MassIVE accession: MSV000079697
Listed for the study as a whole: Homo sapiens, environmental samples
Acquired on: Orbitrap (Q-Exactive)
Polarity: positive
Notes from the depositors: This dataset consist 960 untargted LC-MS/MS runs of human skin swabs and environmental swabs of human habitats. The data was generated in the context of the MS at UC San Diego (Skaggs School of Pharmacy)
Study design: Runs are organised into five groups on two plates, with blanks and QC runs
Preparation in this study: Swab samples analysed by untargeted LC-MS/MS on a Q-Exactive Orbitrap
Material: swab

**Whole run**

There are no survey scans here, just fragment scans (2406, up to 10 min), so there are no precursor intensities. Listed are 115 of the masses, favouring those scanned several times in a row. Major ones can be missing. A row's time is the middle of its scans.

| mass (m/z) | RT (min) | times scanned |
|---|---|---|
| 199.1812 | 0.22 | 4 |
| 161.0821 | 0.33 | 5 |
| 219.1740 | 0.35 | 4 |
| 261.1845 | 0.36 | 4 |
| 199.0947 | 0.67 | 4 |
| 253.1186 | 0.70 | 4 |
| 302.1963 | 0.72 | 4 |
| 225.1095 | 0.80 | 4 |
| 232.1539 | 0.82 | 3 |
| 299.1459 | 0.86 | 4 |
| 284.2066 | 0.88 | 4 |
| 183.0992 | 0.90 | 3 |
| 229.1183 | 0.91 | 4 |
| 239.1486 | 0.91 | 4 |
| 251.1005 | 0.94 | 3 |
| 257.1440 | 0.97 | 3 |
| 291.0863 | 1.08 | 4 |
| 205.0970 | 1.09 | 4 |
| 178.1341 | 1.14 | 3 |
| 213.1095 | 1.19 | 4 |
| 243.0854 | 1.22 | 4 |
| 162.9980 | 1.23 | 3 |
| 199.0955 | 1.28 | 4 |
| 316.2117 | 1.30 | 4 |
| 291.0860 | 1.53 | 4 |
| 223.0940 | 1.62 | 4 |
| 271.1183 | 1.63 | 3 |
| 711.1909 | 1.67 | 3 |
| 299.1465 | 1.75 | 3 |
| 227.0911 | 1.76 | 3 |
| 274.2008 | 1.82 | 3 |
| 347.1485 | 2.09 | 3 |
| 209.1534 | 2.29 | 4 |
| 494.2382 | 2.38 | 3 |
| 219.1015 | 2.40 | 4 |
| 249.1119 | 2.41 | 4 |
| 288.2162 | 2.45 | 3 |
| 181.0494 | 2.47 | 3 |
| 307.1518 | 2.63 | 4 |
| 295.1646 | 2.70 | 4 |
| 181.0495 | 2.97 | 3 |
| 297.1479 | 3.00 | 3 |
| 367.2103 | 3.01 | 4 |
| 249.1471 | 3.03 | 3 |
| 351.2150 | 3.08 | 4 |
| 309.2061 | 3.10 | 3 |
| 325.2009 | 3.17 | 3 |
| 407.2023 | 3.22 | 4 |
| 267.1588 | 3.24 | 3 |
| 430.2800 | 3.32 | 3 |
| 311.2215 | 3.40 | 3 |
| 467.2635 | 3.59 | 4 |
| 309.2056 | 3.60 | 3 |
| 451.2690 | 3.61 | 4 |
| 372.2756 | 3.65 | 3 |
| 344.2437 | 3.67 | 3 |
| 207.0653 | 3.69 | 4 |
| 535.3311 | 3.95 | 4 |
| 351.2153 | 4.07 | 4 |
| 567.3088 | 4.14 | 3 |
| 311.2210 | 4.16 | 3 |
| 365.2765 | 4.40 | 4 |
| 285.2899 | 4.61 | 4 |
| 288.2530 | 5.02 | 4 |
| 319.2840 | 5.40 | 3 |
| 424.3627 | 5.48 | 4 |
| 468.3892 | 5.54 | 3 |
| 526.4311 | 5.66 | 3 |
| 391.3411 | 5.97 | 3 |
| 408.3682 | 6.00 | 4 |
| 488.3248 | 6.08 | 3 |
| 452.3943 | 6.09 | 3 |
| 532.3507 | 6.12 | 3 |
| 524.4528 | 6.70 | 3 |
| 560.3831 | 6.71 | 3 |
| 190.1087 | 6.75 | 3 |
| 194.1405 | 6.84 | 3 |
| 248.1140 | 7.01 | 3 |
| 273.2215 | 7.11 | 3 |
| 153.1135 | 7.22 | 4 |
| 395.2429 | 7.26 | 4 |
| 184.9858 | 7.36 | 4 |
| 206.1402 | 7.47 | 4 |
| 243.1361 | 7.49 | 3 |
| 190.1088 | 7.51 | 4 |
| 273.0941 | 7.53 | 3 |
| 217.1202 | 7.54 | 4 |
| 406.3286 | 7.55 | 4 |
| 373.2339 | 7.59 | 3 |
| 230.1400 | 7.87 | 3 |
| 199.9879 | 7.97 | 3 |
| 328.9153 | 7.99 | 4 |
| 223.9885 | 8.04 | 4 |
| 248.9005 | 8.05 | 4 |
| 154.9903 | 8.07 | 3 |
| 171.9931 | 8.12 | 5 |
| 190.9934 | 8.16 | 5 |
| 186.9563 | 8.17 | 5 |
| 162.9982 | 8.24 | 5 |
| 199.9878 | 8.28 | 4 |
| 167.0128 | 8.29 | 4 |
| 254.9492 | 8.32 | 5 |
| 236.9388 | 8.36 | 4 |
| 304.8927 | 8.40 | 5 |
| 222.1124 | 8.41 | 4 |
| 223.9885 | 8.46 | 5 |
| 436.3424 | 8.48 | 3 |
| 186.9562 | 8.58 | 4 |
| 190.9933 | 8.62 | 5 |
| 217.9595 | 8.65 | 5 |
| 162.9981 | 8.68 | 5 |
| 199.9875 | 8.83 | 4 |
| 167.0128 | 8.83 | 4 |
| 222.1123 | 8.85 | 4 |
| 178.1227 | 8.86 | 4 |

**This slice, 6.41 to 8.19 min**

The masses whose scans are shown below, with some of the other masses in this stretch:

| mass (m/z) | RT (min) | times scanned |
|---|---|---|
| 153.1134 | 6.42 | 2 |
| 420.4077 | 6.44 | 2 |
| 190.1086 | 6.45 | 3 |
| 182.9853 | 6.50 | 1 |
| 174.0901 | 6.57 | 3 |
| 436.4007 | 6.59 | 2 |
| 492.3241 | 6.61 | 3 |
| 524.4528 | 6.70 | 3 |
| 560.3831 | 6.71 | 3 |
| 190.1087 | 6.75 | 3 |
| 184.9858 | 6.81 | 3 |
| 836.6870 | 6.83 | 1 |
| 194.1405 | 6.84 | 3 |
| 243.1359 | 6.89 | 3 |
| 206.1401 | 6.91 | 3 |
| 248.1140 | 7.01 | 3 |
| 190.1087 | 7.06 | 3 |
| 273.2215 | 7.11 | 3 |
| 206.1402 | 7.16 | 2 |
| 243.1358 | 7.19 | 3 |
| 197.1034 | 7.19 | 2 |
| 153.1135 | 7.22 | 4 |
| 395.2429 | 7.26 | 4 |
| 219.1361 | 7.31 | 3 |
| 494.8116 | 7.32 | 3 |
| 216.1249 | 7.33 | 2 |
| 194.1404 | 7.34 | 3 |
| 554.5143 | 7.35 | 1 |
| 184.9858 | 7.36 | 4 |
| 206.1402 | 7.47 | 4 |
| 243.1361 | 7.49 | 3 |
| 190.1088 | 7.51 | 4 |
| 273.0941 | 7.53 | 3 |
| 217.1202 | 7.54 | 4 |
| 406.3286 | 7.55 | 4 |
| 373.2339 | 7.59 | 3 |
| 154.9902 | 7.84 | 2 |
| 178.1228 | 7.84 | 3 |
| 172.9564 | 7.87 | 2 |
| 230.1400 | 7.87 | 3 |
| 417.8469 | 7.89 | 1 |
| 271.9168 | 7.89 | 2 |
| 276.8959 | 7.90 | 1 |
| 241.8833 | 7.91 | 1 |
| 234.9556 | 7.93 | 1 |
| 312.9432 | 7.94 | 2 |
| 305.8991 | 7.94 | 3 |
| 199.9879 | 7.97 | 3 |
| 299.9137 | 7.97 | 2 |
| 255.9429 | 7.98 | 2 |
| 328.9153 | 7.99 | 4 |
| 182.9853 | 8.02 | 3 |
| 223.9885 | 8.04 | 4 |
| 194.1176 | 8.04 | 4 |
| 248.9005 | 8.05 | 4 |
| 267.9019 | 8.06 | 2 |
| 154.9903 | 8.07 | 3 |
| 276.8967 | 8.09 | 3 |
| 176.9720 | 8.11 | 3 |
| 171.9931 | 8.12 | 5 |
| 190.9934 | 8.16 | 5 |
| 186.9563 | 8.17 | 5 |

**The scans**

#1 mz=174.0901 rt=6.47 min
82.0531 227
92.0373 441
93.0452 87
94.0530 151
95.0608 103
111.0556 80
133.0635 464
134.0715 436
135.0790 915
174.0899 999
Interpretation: Small ions: 134.0715 C7H8N3+. No confident formula. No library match.

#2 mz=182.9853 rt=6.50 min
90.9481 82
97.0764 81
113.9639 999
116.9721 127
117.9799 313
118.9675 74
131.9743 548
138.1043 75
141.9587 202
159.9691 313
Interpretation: Likely inorganic or metal-containing ion.

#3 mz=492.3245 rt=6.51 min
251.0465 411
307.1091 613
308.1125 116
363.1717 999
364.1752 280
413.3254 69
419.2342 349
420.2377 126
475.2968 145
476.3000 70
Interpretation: [M+NH4]+ of C28H43O4P; best candidate, uncertain: bis(2,4-ditert-butylphenyl) hydrogen phosphate, CC(C)(C)c1ccc(OP(=O)(O)Oc2ccc(C(C)(C)C)cc2C(C)(C)C)c(C(C)(C)C)c1.
Chance of each structure for C28H43O4P [M+NH4]+: bis(2,4-ditert-butylphenyl) hydrogen phosphate, CC(C)(C)c1ccc(OP(=O)(O)Oc2ccc(C(C)(C)C)cc2C(C)(C)C)c(C(C)(C)C)c1 63%; bis(2,6-ditert-butylphenyl) hydrogen phosphate, CC(C)(C)c1cccc(C(C)(C)C)c1OP(=O)(O)Oc1c(C(C)(C)C)cccc1C(C)(C)C 4%; bis(3,5-ditert-butylphenyl) hydrogen phosphate, CC(C)(C)c1cc(OP(=O)(O)Oc2cc(C(C)(C)C)cc(C(C)(C)C)c2)cc(C(C)(C)C)c1 3%; something else 30%
Peak formulas, by exact mass: 475.2968 = C28H44O4P+; 419.2342 = C24H36O4P+; 363.1717 = C20H28O4P+; 307.1091 = C16H20O4P+; 251.0465 = C12H12O4P+

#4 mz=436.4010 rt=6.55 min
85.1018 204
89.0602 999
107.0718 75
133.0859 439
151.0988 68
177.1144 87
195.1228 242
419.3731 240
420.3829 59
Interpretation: Likely 2-[2-[2-(2-hexadecoxyethoxy)ethoxy]ethoxy]ethanol, CCCCCCCCCCCCCCCCOCCOCCOCCOCCO or a close isomer (C24H50O5, [M+NH4]+).
Peak formulas, by exact mass: 419.3731 = C24H51O5+; 195.1228 = C8H19O5+; 85.1018 = C6H13+

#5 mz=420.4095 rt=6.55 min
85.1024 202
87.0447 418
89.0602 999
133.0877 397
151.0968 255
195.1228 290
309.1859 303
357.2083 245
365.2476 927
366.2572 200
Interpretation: Small ions: 89.0602 C4H9O2+, 87.0447 C4H7O2+. Possible markers: 89.0602 (polyethylene glycol unit). No confident formula. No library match.

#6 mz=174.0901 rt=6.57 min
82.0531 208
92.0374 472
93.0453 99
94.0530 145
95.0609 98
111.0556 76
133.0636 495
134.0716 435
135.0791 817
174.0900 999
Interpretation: No confident formula. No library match.

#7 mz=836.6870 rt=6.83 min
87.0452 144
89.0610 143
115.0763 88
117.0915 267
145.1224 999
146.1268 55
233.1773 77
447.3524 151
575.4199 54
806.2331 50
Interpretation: Small ions: 145.1224 C8H17O2+, 117.0915 C6H13O2+. No confident formula. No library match.

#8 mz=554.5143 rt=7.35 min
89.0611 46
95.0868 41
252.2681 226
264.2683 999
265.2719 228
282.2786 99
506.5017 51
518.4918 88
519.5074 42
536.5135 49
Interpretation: C34H68NO4+; most likely C34H67NO4 as [M+H]+. No structure assigned.
Peak formulas, by exact mass: 518.4918 = C34H64NO2+; 282.2786 = C18H36NO+; 264.2683 = C18H34N+; 252.2681 = C17H34N+

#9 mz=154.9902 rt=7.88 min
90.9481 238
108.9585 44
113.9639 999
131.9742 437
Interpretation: Likely inorganic or metal-containing ion.

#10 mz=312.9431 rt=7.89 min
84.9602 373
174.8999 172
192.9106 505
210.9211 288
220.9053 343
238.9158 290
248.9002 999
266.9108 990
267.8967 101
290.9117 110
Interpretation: Likely inorganic or metal-containing ion.

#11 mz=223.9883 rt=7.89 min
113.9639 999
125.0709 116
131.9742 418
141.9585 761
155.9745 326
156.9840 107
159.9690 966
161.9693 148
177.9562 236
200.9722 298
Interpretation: Likely inorganic or metal-containing ion.

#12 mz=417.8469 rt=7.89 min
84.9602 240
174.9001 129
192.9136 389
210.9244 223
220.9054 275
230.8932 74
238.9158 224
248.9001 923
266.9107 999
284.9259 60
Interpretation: Likely inorganic or metal-containing ion.

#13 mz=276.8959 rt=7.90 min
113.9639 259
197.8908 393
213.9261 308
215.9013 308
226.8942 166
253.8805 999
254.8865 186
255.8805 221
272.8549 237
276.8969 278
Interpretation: Likely inorganic or metal-containing ion.

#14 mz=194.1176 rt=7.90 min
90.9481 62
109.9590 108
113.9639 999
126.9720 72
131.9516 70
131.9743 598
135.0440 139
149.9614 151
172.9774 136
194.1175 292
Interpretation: Best ion formula, uncertain: C11H16NO2+. Much of the strong signal is not assigned to this ion.

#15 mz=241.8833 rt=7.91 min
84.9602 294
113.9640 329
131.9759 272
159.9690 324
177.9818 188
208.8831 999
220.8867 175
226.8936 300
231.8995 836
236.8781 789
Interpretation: Likely inorganic or metal-containing ion.

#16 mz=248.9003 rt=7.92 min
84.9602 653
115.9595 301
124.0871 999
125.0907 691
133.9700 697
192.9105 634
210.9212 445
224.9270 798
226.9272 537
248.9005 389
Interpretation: Likely inorganic or metal-containing ion.

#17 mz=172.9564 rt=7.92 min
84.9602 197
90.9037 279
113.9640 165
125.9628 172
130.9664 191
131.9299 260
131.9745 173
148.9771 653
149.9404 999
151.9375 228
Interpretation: Likely inorganic or metal-containing ion.

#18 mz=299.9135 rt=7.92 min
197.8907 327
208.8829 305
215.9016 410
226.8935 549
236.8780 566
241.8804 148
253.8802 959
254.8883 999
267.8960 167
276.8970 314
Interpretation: Likely inorganic or metal-containing ion.

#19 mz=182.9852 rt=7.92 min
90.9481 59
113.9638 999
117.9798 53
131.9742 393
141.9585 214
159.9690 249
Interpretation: Likely inorganic or metal-containing ion.

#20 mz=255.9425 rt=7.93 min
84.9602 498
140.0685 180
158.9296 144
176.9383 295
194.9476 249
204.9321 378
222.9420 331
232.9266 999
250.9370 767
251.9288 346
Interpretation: Likely inorganic or metal-containing ion.

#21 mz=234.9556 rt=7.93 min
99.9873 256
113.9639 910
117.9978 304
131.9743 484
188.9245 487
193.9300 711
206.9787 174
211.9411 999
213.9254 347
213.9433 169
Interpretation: Likely inorganic or metal-containing ion.

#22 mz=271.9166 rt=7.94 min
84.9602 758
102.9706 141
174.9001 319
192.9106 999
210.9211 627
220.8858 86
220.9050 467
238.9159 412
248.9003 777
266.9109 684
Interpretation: Likely inorganic or metal-containing ion.

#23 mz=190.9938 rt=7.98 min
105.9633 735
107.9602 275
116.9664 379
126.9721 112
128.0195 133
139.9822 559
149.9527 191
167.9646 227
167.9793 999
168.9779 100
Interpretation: Likely inorganic or metal-containing ion.

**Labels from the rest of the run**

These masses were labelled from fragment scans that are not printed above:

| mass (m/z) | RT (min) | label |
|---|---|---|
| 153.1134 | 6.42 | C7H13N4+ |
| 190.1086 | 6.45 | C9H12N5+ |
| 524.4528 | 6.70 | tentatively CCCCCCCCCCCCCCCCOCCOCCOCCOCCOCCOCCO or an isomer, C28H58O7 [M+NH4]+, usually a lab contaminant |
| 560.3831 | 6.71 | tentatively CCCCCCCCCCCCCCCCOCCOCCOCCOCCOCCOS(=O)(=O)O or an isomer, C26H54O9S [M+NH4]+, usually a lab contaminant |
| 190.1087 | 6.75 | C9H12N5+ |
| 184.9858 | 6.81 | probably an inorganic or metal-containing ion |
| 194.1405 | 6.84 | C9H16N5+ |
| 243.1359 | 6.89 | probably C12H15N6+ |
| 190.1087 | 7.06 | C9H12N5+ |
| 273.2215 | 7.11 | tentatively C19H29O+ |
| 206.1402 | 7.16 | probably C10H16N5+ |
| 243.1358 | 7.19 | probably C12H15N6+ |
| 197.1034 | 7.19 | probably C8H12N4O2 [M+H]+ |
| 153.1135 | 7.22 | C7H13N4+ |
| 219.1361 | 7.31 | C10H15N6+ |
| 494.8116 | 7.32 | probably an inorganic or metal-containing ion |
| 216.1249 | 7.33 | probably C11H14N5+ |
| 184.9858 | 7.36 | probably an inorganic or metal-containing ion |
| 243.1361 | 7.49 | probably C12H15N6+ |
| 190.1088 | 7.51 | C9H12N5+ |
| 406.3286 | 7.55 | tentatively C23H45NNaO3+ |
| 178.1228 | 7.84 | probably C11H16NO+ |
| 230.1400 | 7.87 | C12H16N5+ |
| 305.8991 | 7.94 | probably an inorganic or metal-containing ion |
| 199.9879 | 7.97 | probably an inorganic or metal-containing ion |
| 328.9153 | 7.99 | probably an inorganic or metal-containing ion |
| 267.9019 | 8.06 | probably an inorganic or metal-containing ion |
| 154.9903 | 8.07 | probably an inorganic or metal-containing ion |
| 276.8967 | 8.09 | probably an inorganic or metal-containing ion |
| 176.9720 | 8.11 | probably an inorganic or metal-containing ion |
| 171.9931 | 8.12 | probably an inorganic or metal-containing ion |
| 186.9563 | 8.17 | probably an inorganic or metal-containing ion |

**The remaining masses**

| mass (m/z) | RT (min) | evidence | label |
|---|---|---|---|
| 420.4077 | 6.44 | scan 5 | no label |
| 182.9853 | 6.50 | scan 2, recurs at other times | probably an inorganic or metal-containing ion (perhaps background, or a peak's tail) |
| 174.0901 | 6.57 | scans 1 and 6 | no label |
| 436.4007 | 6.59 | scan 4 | likely 2-[2-[2-(2-hexadecoxyethoxy)ethoxy]ethoxy]ethanol or an isomer, C24H50O5 [M+NH4]+, usually a lab contaminant |
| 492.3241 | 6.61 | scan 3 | tentatively bis(2,4-ditert-butylphenyl) hydrogen phosphate, C28H43O4P [M+NH4]+, usually a lab contaminant |
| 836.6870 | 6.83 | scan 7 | no label |
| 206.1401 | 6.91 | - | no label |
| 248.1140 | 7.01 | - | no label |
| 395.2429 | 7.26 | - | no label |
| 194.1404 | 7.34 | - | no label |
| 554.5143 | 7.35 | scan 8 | probably C34H67NO4 [M+H]+ |
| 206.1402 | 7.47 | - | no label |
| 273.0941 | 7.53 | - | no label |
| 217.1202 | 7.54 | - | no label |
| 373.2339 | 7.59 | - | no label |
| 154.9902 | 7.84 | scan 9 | probably an inorganic or metal-containing ion |
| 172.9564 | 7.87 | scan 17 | probably an inorganic or metal-containing ion |
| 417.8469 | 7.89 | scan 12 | probably an inorganic or metal-containing ion |
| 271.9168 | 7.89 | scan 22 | probably an inorganic or metal-containing ion |
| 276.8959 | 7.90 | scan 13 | probably an inorganic or metal-containing ion |
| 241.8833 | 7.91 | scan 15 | probably an inorganic or metal-containing ion |
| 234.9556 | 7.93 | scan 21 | probably an inorganic or metal-containing ion |
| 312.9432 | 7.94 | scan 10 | probably an inorganic or metal-containing ion |
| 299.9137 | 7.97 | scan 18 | probably an inorganic or metal-containing ion |
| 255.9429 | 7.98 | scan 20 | probably an inorganic or metal-containing ion |
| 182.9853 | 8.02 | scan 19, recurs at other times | probably an inorganic or metal-containing ion (perhaps background, or a peak's tail) |
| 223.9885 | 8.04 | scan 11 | probably an inorganic or metal-containing ion |
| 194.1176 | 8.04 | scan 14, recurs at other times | tentatively C11H16NO2+ (the spectrum may be mixed) (perhaps background, or a peak's tail) |
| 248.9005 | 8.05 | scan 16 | probably an inorganic or metal-containing ion |
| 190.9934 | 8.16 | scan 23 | probably an inorganic or metal-containing ion |